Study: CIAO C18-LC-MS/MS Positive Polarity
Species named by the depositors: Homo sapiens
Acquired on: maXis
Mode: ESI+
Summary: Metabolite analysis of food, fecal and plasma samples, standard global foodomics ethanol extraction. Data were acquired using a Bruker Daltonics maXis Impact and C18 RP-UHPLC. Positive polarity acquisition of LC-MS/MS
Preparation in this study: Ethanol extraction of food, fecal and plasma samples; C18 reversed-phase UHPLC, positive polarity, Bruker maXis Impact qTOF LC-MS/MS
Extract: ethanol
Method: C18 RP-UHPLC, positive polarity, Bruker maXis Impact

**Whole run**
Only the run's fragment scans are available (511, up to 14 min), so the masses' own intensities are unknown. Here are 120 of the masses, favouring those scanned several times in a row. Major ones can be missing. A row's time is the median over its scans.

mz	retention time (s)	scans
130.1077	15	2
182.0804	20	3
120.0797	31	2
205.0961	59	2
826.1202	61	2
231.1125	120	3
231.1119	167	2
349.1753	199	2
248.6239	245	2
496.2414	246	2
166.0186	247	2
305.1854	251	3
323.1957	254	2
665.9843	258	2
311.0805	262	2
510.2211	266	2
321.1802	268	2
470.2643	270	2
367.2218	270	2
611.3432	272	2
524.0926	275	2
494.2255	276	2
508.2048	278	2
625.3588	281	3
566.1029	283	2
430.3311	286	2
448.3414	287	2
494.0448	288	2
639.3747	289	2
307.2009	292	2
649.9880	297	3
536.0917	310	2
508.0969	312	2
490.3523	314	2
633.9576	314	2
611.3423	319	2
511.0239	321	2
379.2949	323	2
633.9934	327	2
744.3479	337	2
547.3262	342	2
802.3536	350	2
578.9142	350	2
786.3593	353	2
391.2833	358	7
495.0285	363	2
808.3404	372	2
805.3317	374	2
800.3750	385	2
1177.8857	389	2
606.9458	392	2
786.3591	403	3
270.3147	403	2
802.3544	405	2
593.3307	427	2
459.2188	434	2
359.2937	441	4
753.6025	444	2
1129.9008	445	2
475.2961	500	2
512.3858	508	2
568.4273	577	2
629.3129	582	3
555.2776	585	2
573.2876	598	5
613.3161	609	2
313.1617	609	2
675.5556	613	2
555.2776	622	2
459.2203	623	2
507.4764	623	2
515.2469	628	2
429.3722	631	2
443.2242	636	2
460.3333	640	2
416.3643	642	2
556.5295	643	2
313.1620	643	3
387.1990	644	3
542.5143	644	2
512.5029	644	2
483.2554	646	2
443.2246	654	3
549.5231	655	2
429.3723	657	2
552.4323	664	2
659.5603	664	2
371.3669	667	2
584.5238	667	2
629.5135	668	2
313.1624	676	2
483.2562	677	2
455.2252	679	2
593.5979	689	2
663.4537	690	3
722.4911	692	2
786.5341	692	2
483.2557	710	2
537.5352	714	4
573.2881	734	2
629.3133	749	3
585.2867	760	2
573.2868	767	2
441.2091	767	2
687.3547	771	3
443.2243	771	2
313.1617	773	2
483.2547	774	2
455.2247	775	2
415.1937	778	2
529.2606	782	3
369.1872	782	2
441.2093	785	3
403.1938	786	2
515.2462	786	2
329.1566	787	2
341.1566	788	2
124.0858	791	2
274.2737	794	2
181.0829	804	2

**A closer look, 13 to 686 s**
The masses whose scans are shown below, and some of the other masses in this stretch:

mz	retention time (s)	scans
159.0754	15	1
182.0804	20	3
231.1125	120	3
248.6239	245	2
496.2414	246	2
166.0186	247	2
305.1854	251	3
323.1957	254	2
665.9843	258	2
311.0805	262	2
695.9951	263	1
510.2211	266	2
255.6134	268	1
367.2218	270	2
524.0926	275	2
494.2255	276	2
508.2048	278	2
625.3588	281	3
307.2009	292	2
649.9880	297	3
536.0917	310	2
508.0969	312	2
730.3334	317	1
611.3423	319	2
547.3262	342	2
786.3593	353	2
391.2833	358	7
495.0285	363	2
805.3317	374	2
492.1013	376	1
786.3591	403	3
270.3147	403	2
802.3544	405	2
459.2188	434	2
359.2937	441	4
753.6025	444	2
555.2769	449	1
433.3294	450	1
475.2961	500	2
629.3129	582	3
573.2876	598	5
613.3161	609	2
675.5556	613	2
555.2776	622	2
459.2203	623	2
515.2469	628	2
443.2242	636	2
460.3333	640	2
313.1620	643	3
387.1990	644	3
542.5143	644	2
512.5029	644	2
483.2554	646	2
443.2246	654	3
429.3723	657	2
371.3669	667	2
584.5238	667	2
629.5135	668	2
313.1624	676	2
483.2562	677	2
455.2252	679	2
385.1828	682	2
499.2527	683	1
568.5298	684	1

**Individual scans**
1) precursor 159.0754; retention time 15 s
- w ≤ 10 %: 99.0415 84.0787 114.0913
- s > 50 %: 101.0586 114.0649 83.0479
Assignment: Likely formula C6H10N2O3 ([M+H]+, ion C6H11N2O3+).
Assigned peaks: 83.0479 C5H7O+ (CH4N2O2 lost); 101.0586 C5H9O2+ (CH2N2O lost)

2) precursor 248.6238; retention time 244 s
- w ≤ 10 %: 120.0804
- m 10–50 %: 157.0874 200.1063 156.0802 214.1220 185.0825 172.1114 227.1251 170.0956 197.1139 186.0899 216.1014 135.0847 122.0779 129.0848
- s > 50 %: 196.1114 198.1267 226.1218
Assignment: No confident formula. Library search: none.

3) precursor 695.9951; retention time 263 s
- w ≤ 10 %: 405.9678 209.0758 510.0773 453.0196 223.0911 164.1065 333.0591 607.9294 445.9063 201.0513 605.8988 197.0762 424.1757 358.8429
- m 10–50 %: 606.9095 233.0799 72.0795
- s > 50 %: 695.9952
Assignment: By mass alone: 164.1065 C10H14NO+, 72.0795 C4H10N+. No confident formula. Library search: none.

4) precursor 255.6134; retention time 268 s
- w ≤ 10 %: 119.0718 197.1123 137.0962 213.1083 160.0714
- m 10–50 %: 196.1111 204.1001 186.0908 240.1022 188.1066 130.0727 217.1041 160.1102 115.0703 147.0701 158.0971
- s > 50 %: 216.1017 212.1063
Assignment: No confident formula. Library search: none.

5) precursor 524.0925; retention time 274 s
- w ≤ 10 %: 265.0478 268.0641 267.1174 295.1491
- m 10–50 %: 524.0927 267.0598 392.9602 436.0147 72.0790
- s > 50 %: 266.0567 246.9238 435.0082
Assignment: By mass alone: 72.0790 C4H10N+. No confident formula. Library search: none.

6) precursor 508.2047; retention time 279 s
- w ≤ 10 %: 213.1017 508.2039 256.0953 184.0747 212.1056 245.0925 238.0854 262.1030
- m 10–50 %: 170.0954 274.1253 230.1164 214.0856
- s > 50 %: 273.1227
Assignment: [M+H]+ of C25H28F3N3O5; best candidate, uncertain: CC(Cc1cc(C(N)=O)c2c(ccn2CCC(=O)O)c1)NCCOc1ccccc1OCC(F)(F)F. Class: Indoles and derivatives.
Ranked candidates for C25H28F3N3O5 [M+H]+: CC(Cc1cc(C(N)=O)c2c(ccn2CCC(=O)O)c1)NCCOc1ccccc1OCC(F)(F)F 54%; something else 46%

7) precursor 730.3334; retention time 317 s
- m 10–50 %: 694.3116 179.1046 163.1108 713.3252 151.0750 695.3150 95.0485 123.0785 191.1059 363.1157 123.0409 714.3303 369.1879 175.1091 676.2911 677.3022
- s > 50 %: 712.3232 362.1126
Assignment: Likely formula C40H47N3O10 ([M+H]+, ion C40H48N3O10+). Class: Macrolactams.
Ranked candidates for C40H47N3O10 [M+H]+: CC1=CC=CC(C)C(O)C(C)C(O)C(C)C(O)C(C)C(O)C=COC2(C)Oc3c(C)c(O)c4c(O)c(c5c(nc6cc(C)ccn65)c4c3C2=O)NC1=O (in silico) 13%; COC1C=COC2(C)Oc3cc(O)c4c(O)c(c5c(nc6cc(C)ccn65)c4c3C2=O)NC(=O)C(C)=CC=CC(C)C(O)C(C)C(O)C(C)C(O)C1C 11%; COC1C=COC2(C)Oc3c(C)c(O)c4c(O)c(c5c(nc6ccccn65)c4c3C2=O)NC(=O)C(C)=CC=CC(C)C(O)C(C)C(O)C(C)C(O)C1C 7%; something else 69%
Assigned peaks: 95.0485 C6H7O+; 151.0750 C9H11O2+; 163.1108 C11H15O+; 179.1046 C11H15O2+; 191.1059 C12H15O2+; 369.1879 C19H29O7+; 676.2911 C37H44N2O10+•; 677.3022 C37H45N2O10+ (C3H3N lost); 695.3150 C40H45N3O8+•

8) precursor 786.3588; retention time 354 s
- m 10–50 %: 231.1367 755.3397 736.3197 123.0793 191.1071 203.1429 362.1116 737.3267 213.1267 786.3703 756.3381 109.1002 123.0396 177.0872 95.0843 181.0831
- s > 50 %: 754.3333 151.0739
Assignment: Likely formula C43H51N3O11 ([M+H]+, ion C43H52N3O11+).
Assigned peaks: 95.0843 C7H11+; 109.1002 C8H13+; 151.0739 C9H11O2+; 177.0872 C9H11N3O+•; 213.1267 C15H17O+; 231.1367 C15H19O2+; 362.1116 C20H16N3O4+; 736.3197 C42H46N3O9+; 737.3267 C42H47N3O9+•; 755.3397 C42H49N3O10+•

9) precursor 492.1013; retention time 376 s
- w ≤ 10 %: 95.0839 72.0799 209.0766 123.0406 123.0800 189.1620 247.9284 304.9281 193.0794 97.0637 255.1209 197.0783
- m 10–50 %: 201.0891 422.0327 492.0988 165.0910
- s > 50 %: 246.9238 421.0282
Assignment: By mass alone: 72.0799 C4H10N+. No confident formula. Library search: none.

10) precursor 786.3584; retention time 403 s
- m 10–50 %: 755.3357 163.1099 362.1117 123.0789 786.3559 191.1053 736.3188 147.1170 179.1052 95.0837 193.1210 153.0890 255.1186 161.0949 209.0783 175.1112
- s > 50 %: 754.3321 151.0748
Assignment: Level 3: C43H51N3O11 | [M+H]+ | Rifaximin or isomer | COC1C=COC2(C)Oc3c(C)c(O)c4c(O)c(c5c(nc6cc(C)ccn65)c4c3C2=O)NC(=O)C(C)=CC=CC(C)C(O)C(C)C(O)C(C)C(OC(C)=O)C1C. Class: Phenylpropanoids and polyketides / Macrolactams.
Assigned peaks: 95.0837 C7H11+; 151.0748 C9H11O2+; 153.0890 C9H13O2+; 161.0949 C11H13O+; 163.1099 C11H15O+; 175.1112 C12H15O+; 179.1052 C11H15O2+; 191.1053 C12H15O2+; 193.1210 C12H17O2+; 362.1117 C20H16N3O4+; 754.3321 C42H48N3O10+ (CH4O lost); 786.3559 C43H52N3O11+ (precursor)

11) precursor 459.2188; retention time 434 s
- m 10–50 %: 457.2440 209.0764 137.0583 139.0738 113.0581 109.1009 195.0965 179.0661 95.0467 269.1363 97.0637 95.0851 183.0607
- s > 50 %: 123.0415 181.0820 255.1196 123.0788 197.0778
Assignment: By mass alone: 109.1009 C8H13+, 95.0851 C7H11+. No confident formula. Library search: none.

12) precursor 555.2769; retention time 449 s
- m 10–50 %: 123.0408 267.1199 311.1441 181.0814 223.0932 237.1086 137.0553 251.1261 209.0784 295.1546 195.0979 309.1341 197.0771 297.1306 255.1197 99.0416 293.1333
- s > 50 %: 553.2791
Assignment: No confident formula. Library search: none.

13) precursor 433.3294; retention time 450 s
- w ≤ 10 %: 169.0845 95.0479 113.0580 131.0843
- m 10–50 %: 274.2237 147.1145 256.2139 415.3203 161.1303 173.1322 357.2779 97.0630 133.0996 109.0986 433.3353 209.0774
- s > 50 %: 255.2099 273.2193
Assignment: Likely formula C27H44O4 ([M+H]+, ion C27H45O4+).
Assigned peaks: 95.0479 C6H7O+; 97.0630 C6H9O+; 113.0580 C6H9O2+; 131.0843 C10H11+; 133.0996 C10H13+; 147.1145 C11H15+; 161.1303 C12H17+; 169.0845 C9H13O3+; 173.1322 C13H17+; 255.2099 C19H27+; 273.2193 C19H29O+; 357.2779 C24H37O2+ (C3H8O2 lost)

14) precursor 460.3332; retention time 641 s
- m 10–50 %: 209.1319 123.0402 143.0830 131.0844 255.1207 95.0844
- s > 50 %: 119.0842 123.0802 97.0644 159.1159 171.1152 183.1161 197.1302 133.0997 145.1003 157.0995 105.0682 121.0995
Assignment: By mass alone: 171.1152 C13H15+, 159.1159 C12H15+, 157.0995 C12H13+, 145.1003 C11H13+, 133.0997 C10H13+, 131.0844 C10H11+, 121.0995 C9H13+, 119.0842 C9H11+, 97.0644 C6H9O+, 95.0844 C7H11+. No confident formula. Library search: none.

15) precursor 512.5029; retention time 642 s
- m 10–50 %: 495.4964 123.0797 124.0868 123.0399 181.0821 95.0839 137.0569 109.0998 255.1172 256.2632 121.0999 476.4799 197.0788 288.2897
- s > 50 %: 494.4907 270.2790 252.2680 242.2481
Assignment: Likely formula C32H65NO3 ([M+H]+, ion C32H66NO3+). Class: Sphingolipids.
Assigned peaks: 95.0839 C7H11+; 109.0998 C8H13+; 121.0999 C9H13+; 252.2680 C17H34N+; 476.4799 C32H62NO+ (2 H2O lost); 494.4907 C32H64NO2+ (H2O lost)

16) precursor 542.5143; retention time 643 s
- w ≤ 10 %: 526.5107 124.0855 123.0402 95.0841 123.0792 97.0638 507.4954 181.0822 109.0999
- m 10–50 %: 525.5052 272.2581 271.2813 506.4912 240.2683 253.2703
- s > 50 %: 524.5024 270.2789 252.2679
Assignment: Likely formula C33H67NO4 ([M+H]+, ion C33H68NO4+). Class: Sphingolipids.
Assigned peaks: 95.0841 C7H11+; 97.0638 C6H9O+; 109.0999 C8H13+; 252.2679 C17H34N+; 506.4912 C33H64NO2+ (2 H2O lost); 524.5024 C33H66NO3+ (H2O lost)

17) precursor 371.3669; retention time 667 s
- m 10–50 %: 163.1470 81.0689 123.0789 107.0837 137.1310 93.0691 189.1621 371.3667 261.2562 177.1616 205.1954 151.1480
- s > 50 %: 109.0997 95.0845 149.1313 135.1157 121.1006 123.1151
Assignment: Composition C27H47+; not identified further. Class: Steroids and steroid derivatives.
Assigned peaks: 81.0689 C6H9+; 93.0691 C7H9+; 95.0845 C7H11+; 107.0837 C8H11+; 109.0997 C8H13+; 121.1006 C9H13+; 123.1151 C9H15+; 135.1157 C10H15+; 137.1310 C10H17+; 149.1313 C11H17+; 163.1470 C12H19+; 177.1616 C13H21+; 189.1621 C14H21+; 261.2562 C19H33+; 371.3667 C27H47+ (precursor)

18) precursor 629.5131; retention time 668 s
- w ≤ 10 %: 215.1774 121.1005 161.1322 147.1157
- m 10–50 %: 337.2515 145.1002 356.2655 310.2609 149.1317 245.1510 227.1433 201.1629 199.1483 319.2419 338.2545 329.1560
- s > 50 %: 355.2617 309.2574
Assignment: Likely formula C40H68O5 ([M+H]+, ion C40H69O5+). Class: Steroids and steroid derivatives.
Ranked candidates for C40H68O5 [M+H]+: CCCCCCCCCCCCCCCC(=O)OC1CCC2(C)C(CCC3C2CC(=O)C2(C)C(C(C)CCC(=O)O)CCC32)C1 (in silico) 17%; something else 83%
Assigned peaks: 121.1005 C9H13+; 145.1002 C11H13+; 147.1157 C11H15+; 149.1317 C11H17+; 161.1322 C12H17+; 201.1629 C15H21+; 215.1774 C16H23+; 245.1510 C16H21O2+; 337.2515 C24H33O+; 355.2617 C24H35O2+

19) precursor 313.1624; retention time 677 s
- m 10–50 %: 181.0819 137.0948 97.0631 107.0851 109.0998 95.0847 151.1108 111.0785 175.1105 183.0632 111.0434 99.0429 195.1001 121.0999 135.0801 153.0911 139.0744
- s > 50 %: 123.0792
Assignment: Ion formula probably C14H26NaO6+. This ion alone may not settle the call.
Assigned peaks: 95.0847 C7H11+; 97.0631 C6H9O+; 99.0429 C5H7O2+; 107.0851 C8H11+; 109.0998 C8H13+; 111.0434 C6H7O2+; 111.0785 C7H11O+; 121.0999 C9H13+; 135.0801 C9H11O+; 137.0948 C9H13O+; 139.0744 C8H11O2+; 151.1108 C10H15O+; 175.1105 C12H15O+

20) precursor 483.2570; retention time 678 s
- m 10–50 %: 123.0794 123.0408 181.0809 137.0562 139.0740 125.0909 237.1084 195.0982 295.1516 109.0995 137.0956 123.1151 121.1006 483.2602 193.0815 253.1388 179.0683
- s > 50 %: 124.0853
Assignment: By mass alone: 137.0956 C9H13O+, 124.0853 C6H10N3+, 123.1151 C9H15+, 121.1006 C9H13+. No confident formula. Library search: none.

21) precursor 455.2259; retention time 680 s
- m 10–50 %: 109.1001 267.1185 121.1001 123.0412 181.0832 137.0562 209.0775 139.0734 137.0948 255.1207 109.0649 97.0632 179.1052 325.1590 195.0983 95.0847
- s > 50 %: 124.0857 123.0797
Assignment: By mass alone: 121.1001 C9H13+, 109.1001 C8H13+, 109.0649 C7H9O+, 95.0847 C7H11+. No confident formula. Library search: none.

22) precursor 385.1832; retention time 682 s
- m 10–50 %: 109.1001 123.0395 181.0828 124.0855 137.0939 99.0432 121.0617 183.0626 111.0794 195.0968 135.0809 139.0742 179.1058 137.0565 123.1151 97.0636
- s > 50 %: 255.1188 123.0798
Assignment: By mass alone: 124.0855 C6H10N3+, 123.1151 C9H15+, 109.1001 C8H13+. Formula candidates: C17H30NaO8+ 0.13. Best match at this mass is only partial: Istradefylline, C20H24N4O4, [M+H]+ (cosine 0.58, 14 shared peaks).

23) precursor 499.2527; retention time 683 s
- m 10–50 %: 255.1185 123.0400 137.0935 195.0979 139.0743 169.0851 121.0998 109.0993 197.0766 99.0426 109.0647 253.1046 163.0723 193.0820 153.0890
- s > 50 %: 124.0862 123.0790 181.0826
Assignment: Ion formula probably C23H40NaO10+.
Assigned peaks: 99.0426 C5H7O2+; 109.0647 C7H9O+; 109.0993 C8H13+; 121.0998 C9H13+; 137.0935 C7H14NaO+; 139.0743 C8H11O2+; 153.0890 C9H13O2+; 163.0723 C8H12NaO2+; 169.0851 C9H13O3+; 193.0820 C9H14NaO3+; 253.1046 C13H17O5+

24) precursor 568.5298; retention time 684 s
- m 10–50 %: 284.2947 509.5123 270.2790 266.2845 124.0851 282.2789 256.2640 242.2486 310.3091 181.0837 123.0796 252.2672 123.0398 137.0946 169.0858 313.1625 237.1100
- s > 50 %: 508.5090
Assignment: No confident formula. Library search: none.

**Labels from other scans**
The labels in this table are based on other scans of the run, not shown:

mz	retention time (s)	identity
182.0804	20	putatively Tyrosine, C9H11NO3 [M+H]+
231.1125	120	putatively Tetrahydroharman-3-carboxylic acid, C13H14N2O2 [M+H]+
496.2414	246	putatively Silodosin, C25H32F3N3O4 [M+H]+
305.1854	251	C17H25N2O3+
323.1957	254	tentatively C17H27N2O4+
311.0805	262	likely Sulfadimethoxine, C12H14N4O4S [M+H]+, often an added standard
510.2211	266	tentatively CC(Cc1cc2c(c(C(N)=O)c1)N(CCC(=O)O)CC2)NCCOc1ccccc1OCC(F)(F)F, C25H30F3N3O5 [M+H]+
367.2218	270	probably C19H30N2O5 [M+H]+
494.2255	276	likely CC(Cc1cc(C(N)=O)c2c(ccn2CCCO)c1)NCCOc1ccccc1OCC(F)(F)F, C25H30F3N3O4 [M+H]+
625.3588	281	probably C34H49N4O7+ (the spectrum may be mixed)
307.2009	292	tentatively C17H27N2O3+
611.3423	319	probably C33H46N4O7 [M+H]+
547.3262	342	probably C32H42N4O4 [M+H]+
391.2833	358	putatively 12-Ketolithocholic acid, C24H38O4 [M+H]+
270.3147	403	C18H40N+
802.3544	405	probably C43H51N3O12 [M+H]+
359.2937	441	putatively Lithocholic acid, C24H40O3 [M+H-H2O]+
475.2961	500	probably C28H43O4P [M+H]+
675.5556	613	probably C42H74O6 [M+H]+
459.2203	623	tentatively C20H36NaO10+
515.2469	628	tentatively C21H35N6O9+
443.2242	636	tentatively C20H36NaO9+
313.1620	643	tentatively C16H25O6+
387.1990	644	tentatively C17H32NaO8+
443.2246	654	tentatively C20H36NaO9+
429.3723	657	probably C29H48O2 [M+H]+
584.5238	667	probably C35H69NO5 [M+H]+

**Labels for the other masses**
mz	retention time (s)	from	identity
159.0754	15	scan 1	probably C6H10N2O3 [M+H]+
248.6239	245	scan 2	unassigned
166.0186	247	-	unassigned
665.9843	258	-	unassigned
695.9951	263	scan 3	unassigned
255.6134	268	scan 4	unassigned
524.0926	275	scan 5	unassigned
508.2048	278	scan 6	tentatively CC(Cc1cc(C(N)=O)c2c(ccn2CCC(=O)O)c1)NCCOc1ccccc1OCC(F)(F)F, C25H28F3N3O5 [M+H]+
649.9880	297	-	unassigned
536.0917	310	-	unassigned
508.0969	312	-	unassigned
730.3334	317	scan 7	probably C40H47N3O10 [M+H]+
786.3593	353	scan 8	probably C43H51N3O11 [M+H]+
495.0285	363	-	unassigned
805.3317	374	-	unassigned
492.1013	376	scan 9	unassigned
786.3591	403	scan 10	tentatively Rifaximin or an isomer, C43H51N3O11 [M+H]+
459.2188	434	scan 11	unassigned
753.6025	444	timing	probably [2M+H]+ of the molecule that gives 359.2937 (putatively Lithocholic acid)
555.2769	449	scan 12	unassigned
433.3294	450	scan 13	probably C27H44O4 [M+H]+
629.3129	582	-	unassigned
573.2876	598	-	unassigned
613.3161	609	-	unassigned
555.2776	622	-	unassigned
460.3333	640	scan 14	unassigned
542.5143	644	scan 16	probably C33H67NO4 [M+H]+
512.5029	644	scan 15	probably C32H65NO3 [M+H]+
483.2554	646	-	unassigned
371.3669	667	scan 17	C27H47+
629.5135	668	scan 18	probably C40H68O5 [M+H]+
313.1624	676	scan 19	tentatively C14H26NaO6+
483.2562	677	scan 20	unassigned
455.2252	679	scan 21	unassigned
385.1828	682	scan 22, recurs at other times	unassigned (perhaps background, or a peak's tail)
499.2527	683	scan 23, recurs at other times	tentatively C23H40NaO10+ (perhaps background, or a peak's tail)
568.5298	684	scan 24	unassigned

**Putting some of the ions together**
- At 441 s, 2 masses probably come from one molecule, putatively Lithocholic acid (C24H40O3): 359.2937 [M+H-H2O]+ and 753.6025 [2M+H]+.